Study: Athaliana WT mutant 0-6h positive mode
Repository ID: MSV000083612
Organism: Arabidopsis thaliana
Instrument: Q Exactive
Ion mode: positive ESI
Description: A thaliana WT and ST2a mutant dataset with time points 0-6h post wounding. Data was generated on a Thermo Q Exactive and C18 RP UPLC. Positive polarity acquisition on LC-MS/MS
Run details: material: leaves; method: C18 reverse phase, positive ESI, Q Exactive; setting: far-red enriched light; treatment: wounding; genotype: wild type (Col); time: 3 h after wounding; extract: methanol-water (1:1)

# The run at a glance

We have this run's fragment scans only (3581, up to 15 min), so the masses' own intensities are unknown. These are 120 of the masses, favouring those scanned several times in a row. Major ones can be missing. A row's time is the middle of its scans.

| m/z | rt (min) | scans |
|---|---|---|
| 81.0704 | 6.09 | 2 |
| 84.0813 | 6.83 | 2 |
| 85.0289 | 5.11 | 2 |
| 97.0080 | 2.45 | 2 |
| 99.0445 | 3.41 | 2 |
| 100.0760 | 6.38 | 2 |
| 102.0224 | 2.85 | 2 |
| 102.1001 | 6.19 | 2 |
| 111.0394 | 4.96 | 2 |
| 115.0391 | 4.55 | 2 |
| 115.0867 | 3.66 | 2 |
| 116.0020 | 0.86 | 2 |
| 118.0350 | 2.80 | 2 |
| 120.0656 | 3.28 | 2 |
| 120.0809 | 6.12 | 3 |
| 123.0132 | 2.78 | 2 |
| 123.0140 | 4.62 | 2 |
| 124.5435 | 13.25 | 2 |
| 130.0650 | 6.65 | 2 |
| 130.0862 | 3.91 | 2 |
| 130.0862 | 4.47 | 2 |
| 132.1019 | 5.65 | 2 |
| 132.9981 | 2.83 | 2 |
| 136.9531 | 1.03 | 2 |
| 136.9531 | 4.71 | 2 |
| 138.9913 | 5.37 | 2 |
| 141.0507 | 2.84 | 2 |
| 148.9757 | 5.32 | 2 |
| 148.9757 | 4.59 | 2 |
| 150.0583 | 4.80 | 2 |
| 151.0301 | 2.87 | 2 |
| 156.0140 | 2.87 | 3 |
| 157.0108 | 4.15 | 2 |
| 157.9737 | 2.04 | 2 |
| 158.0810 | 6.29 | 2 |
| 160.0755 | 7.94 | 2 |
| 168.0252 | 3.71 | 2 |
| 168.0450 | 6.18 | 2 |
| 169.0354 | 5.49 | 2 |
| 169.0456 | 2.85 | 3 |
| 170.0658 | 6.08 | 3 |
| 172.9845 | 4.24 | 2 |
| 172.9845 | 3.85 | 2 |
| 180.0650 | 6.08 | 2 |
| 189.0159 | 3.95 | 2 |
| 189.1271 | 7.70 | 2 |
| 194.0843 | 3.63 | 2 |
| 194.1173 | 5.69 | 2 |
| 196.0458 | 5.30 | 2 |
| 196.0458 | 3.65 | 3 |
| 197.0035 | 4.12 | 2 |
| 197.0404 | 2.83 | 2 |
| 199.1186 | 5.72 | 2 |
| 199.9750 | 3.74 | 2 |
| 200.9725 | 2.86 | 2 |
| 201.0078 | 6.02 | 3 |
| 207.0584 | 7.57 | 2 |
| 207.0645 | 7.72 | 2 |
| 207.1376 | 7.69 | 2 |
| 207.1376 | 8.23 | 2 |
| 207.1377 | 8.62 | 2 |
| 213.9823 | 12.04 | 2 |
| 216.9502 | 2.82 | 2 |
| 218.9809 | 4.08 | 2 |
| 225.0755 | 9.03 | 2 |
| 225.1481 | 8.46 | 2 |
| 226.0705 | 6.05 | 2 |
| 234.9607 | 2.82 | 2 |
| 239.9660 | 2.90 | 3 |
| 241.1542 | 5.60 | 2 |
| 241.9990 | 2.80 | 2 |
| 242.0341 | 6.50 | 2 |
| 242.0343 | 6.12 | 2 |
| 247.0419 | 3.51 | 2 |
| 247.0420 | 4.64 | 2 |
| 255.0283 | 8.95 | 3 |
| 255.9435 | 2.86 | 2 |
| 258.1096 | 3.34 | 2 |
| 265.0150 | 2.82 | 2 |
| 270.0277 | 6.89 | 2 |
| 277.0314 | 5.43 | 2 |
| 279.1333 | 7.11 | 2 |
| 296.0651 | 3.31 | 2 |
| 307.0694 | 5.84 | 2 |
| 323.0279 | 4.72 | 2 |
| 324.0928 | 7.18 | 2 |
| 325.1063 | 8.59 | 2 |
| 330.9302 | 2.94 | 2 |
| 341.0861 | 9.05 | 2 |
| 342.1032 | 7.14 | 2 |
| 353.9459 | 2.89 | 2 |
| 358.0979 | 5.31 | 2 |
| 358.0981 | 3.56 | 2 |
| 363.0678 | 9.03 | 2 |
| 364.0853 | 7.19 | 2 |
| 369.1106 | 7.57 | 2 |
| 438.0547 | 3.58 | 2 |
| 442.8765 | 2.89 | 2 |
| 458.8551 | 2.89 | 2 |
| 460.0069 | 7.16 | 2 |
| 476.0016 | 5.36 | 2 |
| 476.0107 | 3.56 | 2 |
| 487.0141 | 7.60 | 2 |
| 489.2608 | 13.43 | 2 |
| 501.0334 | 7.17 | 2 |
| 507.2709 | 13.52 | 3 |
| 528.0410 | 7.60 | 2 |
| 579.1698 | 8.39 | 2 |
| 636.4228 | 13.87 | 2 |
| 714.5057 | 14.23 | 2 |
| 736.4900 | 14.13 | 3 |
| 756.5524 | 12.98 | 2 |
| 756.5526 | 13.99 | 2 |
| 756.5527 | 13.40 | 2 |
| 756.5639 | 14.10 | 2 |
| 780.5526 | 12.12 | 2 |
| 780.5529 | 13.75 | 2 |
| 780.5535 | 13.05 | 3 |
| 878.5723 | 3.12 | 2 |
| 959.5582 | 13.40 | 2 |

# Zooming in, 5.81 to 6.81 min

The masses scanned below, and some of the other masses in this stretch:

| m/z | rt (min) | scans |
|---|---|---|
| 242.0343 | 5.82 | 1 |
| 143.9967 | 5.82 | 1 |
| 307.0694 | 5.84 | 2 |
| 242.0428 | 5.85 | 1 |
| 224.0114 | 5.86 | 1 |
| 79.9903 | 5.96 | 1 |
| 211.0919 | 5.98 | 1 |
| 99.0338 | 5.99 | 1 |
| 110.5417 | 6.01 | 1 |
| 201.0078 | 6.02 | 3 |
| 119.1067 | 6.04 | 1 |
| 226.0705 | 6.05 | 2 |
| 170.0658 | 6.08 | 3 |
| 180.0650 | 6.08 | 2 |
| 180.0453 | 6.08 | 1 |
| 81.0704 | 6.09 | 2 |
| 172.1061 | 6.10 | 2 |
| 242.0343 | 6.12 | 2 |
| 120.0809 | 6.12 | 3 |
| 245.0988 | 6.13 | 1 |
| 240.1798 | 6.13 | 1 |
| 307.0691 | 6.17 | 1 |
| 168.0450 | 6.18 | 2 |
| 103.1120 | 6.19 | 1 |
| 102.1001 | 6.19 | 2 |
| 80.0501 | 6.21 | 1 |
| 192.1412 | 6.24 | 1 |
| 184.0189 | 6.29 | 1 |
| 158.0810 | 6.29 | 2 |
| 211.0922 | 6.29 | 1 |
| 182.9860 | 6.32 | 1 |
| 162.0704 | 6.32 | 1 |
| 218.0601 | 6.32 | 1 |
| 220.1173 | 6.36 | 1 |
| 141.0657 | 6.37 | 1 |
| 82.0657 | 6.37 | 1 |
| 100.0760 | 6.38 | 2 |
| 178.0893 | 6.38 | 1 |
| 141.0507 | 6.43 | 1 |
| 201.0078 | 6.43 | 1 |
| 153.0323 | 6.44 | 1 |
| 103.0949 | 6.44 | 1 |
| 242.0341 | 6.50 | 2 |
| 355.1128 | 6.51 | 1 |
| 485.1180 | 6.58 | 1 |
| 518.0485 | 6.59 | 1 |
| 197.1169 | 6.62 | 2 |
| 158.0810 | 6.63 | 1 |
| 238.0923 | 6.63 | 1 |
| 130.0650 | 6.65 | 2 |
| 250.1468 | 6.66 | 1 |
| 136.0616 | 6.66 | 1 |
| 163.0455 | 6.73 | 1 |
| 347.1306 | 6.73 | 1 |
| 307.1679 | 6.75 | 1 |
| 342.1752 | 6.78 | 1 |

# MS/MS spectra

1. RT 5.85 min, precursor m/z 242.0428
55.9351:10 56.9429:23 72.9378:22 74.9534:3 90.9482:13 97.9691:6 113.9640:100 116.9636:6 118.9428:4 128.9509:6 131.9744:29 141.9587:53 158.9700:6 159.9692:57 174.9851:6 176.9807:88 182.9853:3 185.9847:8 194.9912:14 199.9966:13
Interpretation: Likely inorganic or metal-containing ion. Confidence 0.80.

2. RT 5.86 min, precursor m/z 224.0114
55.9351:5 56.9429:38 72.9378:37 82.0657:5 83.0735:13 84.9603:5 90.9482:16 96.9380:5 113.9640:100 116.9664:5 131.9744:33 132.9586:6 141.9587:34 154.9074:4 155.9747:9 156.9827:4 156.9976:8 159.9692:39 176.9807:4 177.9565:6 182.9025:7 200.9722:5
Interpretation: Likely inorganic or metal-containing ion. Confidence 0.80.

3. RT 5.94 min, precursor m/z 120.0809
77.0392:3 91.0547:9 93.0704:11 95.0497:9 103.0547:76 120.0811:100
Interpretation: Ion formula C8H10N+; adduct and structure open. Confidence 1.00.
Assigned peaks:
- 120.0811 precursor
- 103.0547 C8H7+ (NH3 lost)
- 93.0704 C7H9+ (HCN lost)
- 91.0547 C7H7+ (CH3N lost)
- 77.0392 C6H5+ (C2H5N lost)

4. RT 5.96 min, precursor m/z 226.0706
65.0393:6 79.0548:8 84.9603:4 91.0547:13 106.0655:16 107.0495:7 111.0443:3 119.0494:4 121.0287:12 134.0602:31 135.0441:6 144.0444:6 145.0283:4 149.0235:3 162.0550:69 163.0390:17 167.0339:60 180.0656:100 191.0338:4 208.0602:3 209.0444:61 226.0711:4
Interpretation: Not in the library, but it fragments like dopa (NC(Cc1ccc(O)c(O)c1)C(=O)O) offset by +27.9949 = +CO. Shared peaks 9, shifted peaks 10. Ion C10H12NO5+, neutral C10H11NO5. The scaffold is a hypothesis.
Assigned peaks:
- 226.0711 precursor
- 209.0444 C10H9O5+ (NH3 lost)
- 191.0338 C10H7O4+ (H2O + NH3 lost)
- 180.0656 C9H10NO3+ (CH2O2 lost)
- 167.0339 C8H7O4+ (C2H5NO lost)
- 163.0390 C9H7O3+ (CH5NO2 lost)
- 162.0550 C9H8NO2+ (CH2O2 + H2O lost)
- 145.0283 C9H5O2+
- 135.0441 C8H7O2+ (C2H5NO3 lost)
- 134.0602 C8H8NO+ (C2H4O4 lost)
- 121.0287 C7H5O2+
- 119.0494 C8H7O+
- 111.0443 C6H7O2+
- 107.0495 C7H7O+
- 106.0655 C7H8N+
- 91.0547 C7H7+
- 79.0548 C6H7+
- 65.0393 C5H5+

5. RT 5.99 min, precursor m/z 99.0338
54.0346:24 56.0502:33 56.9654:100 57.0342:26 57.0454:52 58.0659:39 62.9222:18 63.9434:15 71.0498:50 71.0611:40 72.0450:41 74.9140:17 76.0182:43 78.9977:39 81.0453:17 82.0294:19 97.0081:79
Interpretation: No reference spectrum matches. No formula scored well. By mass alone: 82.0294 C4H4NO+, 57.0342 C3H5O+.

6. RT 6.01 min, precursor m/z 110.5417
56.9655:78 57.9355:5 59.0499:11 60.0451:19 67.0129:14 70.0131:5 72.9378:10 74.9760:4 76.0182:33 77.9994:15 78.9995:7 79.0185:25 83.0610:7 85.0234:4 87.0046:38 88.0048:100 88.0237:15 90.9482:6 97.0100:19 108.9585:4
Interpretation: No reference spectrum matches. No formula scored well.

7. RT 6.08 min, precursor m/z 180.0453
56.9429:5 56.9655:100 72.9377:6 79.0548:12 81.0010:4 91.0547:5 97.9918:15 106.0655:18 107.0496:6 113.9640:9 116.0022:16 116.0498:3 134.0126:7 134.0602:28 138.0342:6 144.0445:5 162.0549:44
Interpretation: Likely calcium adduct ion: CaC8H12O2+. Confidence 0.54.

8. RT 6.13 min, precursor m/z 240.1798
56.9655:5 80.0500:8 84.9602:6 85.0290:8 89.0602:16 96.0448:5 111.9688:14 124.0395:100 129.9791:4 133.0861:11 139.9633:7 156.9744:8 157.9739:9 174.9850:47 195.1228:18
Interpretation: Ion formula probably C10H26NO5+. This spectrum alone may not be enough to confirm it.

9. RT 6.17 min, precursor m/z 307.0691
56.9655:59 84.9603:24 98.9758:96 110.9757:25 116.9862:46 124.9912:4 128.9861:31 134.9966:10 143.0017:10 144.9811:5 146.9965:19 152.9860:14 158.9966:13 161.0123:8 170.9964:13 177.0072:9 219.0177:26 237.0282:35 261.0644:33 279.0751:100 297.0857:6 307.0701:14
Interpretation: Likely calcium adduct ion: CaC10H19O8+. Confidence 0.93.

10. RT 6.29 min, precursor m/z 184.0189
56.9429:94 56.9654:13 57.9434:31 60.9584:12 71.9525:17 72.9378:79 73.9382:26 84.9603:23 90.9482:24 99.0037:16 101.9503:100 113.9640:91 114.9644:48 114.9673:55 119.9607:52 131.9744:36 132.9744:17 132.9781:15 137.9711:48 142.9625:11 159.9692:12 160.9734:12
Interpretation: Ion formula probably C6H11KNOS+. This ion alone may not settle the call. Much of the strong signal is not assigned to this ion.

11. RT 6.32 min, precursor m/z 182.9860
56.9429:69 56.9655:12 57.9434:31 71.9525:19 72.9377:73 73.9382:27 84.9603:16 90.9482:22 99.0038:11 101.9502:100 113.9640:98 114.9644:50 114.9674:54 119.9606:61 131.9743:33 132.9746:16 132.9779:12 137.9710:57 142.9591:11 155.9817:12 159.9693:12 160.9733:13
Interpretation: Likely inorganic or metal-containing ion. Confidence 0.80.

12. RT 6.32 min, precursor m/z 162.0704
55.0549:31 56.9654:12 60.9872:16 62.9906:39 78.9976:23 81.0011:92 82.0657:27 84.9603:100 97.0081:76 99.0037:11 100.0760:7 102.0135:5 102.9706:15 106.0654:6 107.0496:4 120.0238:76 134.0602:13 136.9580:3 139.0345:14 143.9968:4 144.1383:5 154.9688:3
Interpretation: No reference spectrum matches. No formula scored well. Losses from the precursor: C3H6 to 120.0238. By mass alone: 100.0760 C5H10NO+, 82.0657 C5H8N+, 55.0549 C4H7+.

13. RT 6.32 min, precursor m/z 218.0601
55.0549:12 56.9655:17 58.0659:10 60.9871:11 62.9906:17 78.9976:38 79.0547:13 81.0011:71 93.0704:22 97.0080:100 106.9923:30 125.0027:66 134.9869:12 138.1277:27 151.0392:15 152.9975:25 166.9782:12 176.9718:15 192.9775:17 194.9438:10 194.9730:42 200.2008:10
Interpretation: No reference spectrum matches. No formula scored well. By mass alone: 93.0704 C7H9+, 79.0547 C6H7+, 55.0549 C4H7+.

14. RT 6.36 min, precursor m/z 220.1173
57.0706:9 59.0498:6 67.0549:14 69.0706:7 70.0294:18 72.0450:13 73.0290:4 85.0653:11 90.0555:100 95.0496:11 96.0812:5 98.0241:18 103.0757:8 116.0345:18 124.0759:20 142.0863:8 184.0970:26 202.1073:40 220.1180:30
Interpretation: pantothenic acid, C9H17NO5, [M+H]+, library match (level 2). SMILES CC(C)(CO)C(O)C(=O)NCCC(=O)O. Class: Organic oxygen compounds > Organooxygen compounds.
Assigned peaks:
- 220.1180 precursor
- 202.1073 C9H16NO4+ (H2O lost)
- 184.0970 C9H14NO3+ (2 H2O lost)
- 142.0863 C7H12NO2+ (C2H6O3 lost)
- 124.0759 C7H10NO+
- 116.0345 C4H6NO3+ (piece *C(=O)NCCC(=O)O)
- 103.0757 C5H11O2+ (piece *C(O)C(C)(C)CO)
- 98.0241 C4H4NO2+
- 96.0812 C6H10N+
- 95.0496 C6H7O+
- 90.0555 C3H8NO2+
- 85.0653 C5H9O+
- 73.0290 C3H5O2+
- 72.0450 C3H6NO+
- 70.0294 C3H4NO+
- 69.0706 C5H9+
- 67.0549 C5H7+
- 59.0498 C3H7O+
- 57.0706 C4H9+

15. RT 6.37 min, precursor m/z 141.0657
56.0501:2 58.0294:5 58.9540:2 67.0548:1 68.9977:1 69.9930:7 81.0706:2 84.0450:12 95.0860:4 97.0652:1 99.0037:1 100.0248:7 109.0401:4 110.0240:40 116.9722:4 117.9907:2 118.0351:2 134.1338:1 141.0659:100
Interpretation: C6H9N2O2+; most likely C6H8N2O2 as [M+H]+. No structure assigned. Confidence 0.99.
Assigned peaks:
- 141.0659 precursor
- 110.0240 C5H4NO2+ (CH5N lost)
- 109.0401 C5H5N2O+ (CH4O lost)
- 84.0450 C4H6NO+ (C2H3NO lost)
- 69.9930 C2NO2+ (C4H9N lost)
- 58.0294 C2H4NO+ (C4H5NO lost)
- 56.0501 C3H6N+ (C3H3NO2 lost)

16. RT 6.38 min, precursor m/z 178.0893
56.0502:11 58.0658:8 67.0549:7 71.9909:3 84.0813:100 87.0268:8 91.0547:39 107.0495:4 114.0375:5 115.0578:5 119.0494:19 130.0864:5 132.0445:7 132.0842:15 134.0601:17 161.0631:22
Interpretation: C7H16NO2S+; most likely C7H15NO2S as [M+H]+. No structure assigned. Confidence 0.99.
Assigned peaks:
- 161.0631 C7H13O2S+ (NH3 lost)
- 132.0842 C6H14NS+ (CH2O2 lost)
- 130.0864 C6H12NO2+ (CH4S lost)
- 115.0578 C6H11S+ (CH5NO2 lost)
- 114.0375 C5H8NS+
- 91.0547 C7H7+
- 87.0268 C4H7S+ (C3H9NO2 lost)
- 84.0813 C5H10N+ (C2H6O2S lost)
- 67.0549 C5H7+
- 58.0658 C3H8N+
- 56.0502 C3H6N+
Possible structures for C7H15NO2S [M+H]+ (probability):
- Dihomomethionine, CSCCCCC(N)C(=O)O 0.20
- something else 0.80

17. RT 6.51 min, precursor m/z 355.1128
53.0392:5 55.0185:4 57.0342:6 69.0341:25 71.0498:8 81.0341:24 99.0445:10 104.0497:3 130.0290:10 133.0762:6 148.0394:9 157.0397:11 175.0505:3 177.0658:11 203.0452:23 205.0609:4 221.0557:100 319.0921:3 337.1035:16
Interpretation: C15H19N2O8+; most likely C15H18N2O8 as [M+H]+. No structure assigned. Confidence 0.94.
Assigned peaks:
- 337.1035 C15H17N2O7+ (H2O lost)
- 221.0557 C10H9N2O4+
- 205.0609 C10H9N2O3+
- 203.0452 C10H7N2O3+
- 177.0658 C9H9N2O2+
- 157.0397 C9H5N2O+
- 148.0394 C8H6NO2+
- 133.0762 C8H9N2+
- 99.0445 C5H7O2+
- 81.0341 C5H5O+
- 71.0498 C4H7O+
- 69.0341 C4H5O+
- 57.0342 C3H5O+
- 53.0392 C4H5+

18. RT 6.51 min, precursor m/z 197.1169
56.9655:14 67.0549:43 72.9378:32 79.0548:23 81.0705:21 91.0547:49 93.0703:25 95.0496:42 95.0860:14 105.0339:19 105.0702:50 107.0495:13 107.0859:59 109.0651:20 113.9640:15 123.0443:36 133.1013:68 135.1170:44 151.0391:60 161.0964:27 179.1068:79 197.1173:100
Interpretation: [M+H]+ of C11H16O3; a weak lead is Loliolide, CC1(C)CC(O)CC2(C)OC(=O)C=C12 or something close to it. Confidence 0.64.
Assigned peaks:
- 197.1173 precursor
- 179.1068 C11H15O2+ (H2O lost)
- 161.0964 C11H13O+ (2 H2O lost)
- 135.1170 C10H15+ (CH2O3 lost)
- 133.1013 C10H13+ (CH2O2 + H2O lost)
- 123.0443 C7H7O2+ (C4H10O lost)
- 109.0651 C7H9O+ (C4H8O2 lost)
- 107.0859 C8H11+ (C3H6O3 lost)
- 107.0495 C7H7O+ (C4H10O2 lost)
- 105.0702 C8H9+ (C3H8O3 lost)
- 105.0339 C7H5O+
- 95.0860 C7H11+
- 95.0496 C6H7O+
- 93.0703 C7H9+
- 91.0547 C7H7+
- 81.0705 C6H9+
- 79.0548 C6H7+
- 67.0549 C5H7+
Possible structures for C11H16O3 [M+H]+ (probability):
- Loliolide, CC1(C)CC(O)CC2(C)OC(=O)C=C12 0.36
- 9-ethyl-8-hydroxy-4-oxatricyclo[5.2.1.02,6]decan-3-one, CCC1C(O)C2CC1C1C(=O)OCC21 0.05
- 8-ethyl-9-hydroxy-4-oxatricyclo[5.2.1.02,6]decan-3-one, CCC1C(O)C2CC1C1COC(=O)C21 0.04
- 8-hydroxy-5,5-dimethyl-4-oxatricyclo[5.2.1.02,6]decan-3-one, CC1(C)OC(=O)C2C3CC(O)C(C3)C21 0.04
- something else 0.51

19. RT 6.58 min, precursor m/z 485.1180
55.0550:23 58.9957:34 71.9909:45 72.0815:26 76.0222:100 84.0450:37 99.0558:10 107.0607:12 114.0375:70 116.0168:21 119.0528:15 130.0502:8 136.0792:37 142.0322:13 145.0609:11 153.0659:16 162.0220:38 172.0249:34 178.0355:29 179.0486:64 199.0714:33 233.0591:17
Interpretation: C16H29N4O7S3+; most likely C16H28N4O7S3 as [M+H]+. No structure assigned. Confidence 0.98. Likely class: Carboxylic acids and derivatives.
Assigned peaks:
- 199.0714 C8H11N2O4+
- 179.0486 C5H11N2O3S+
- 162.0220 C5H8NO3S+
- 153.0659 C7H9N2O2+
- 145.0609 C5H9N2O3+
- 142.0322 C6H8NOS+
- 136.0792 C5H14NOS+
- 130.0502 C5H8NO3+
- 119.0528 C5H11OS+
- 116.0168 C4H6NOS+
- 114.0375 C5H8NS+
- 107.0607 C6H7N2+
- 99.0558 C4H7N2O+
- 84.0450 C4H6NO+
- 76.0222 C2H6NS+
- 72.0815 C4H10N+
- 71.9909 C2H2NS+
- 58.9957 C2H3S+
- 55.0550 C4H7+
Possible structures for C16H28N4O7S3 [M+H]+ (probability):
- Sulforaphane-glutathione, C[S+]([O-])CCCCN=C(S)SCC(NC(=O)CCC(N)C(=O)O)C(=O)NCC(=O)O 0.49
- something else 0.51

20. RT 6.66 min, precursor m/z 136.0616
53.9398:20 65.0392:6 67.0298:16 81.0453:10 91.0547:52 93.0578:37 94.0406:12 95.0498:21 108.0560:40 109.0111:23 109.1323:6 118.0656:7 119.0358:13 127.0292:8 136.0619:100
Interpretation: Ion formula C5H6N5+; adduct and structure open.

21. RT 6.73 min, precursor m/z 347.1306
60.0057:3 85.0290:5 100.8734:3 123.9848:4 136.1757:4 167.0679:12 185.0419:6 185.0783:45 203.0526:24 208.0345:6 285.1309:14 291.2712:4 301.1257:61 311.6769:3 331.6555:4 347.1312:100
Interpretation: C13H24NaO9+; most likely C13H24O9 as [M+Na]+. No structure assigned. Confidence 0.96.
Assigned peaks:
- 347.1312 precursor
- 301.1257 C12H22NaO7+ (CH2O2 lost)
- 285.1309 C12H22NaO6+ (CH2O3 lost)
- 203.0526 C6H12NaO6+
- 185.0783 C7H14NaO4+
- 185.0419 C6H10NaO5+
- 167.0679 C7H12NaO3+
- 85.0290 C4H5O2+
Possible structures for C13H24O9 [M+Na]+ (probability):
- O=C(O)C(O)CCCCCOC1OC(CO)C(O)C(O)C1O (in silico) 0.11
- something else 0.89

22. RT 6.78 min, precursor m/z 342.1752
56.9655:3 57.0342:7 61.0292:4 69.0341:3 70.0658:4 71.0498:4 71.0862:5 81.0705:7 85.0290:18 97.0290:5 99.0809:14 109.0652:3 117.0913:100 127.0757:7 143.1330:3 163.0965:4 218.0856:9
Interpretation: Elutes with scan 21, and together they fit one molecule, C13H24O9, as [M+Na]+ there and [M+NH4]+ here. The ion is then C13H28NO9+.
Assigned peaks:
- 127.0757 C7H11O2+
- 117.0913 C6H13O2+
- 99.0809 C6H11O+
- 97.0290 C5H5O2+
- 85.0290 C4H5O2+
- 81.0705 C6H9+
- 71.0862 C5H11+
- 71.0498 C4H7O+
- 57.0342 C3H5O+

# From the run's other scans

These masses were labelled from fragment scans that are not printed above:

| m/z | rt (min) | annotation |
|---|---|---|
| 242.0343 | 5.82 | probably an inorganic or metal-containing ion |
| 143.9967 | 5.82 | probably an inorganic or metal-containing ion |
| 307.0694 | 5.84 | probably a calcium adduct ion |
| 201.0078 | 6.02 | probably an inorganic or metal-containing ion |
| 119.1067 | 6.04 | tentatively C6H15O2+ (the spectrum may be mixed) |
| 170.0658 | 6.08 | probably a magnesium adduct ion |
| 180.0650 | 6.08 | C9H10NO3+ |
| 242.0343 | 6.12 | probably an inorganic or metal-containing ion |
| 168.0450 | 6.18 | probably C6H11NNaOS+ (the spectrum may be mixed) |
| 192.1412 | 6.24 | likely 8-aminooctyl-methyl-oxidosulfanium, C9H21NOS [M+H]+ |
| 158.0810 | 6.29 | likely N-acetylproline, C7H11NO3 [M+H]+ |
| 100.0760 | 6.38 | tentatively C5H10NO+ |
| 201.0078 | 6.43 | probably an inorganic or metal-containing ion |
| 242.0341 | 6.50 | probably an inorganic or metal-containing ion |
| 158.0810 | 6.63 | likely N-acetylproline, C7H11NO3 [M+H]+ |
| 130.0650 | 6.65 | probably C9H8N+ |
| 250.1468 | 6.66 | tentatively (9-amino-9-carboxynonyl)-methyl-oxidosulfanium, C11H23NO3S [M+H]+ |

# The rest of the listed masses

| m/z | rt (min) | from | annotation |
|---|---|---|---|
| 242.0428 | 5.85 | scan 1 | probably an inorganic or metal-containing ion |
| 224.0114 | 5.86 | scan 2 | probably an inorganic or metal-containing ion |
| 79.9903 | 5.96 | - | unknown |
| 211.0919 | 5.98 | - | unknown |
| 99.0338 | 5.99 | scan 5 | unknown |
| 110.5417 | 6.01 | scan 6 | unknown |
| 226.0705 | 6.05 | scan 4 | C10H12NO5+ |
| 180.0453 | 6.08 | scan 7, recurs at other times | probably a calcium adduct ion (perhaps background, or a peak's tail) |
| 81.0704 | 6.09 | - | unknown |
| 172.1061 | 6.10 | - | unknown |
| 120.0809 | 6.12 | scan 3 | C8H10N+ |
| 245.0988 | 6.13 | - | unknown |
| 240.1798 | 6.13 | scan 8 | tentatively C10H26NO5+ |
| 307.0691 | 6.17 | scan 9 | probably a calcium adduct ion |
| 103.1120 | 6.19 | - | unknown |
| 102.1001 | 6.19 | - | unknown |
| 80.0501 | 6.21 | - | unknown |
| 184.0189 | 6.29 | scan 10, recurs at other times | tentatively C6H11KNOS+ (the spectrum may be mixed) (perhaps background, or a peak's tail) |
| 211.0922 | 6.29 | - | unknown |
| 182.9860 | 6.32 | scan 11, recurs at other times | probably an inorganic or metal-containing ion (perhaps background, or a peak's tail) |
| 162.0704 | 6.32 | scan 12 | unknown |
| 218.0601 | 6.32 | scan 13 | unknown |
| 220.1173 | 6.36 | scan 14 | putatively pantothenic acid, C9H17NO5 [M+H]+ |
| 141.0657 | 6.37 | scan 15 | probably C6H8N2O2 [M+H]+ |
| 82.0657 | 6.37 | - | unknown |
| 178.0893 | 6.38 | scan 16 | probably C7H15NO2S [M+H]+ |
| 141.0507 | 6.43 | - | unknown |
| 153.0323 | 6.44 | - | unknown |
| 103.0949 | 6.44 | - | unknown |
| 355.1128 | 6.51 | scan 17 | probably C15H18N2O8 [M+H]+ |
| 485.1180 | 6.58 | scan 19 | probably C16H28N4O7S3 [M+H]+ |
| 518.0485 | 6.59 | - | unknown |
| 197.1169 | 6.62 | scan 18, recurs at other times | tentatively Loliolide or an isomer, C11H16O3 [M+H]+ (perhaps background, or a peak's tail) |
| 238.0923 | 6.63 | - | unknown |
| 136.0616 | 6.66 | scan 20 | probably C5H6N5+ |
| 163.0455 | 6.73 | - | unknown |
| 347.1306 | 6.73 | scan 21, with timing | probably [M+Na]+ of the molecule that gives 342.1752 (C13H24O9) |
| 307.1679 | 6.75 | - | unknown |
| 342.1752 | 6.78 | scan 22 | probably C13H24O9 [M+NH4]+ |

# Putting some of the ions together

- At 6.78 min, 2 masses probably come from one molecule, C13H24O9: 342.1752 [M+NH4]+ and 347.1306 [M+Na]+.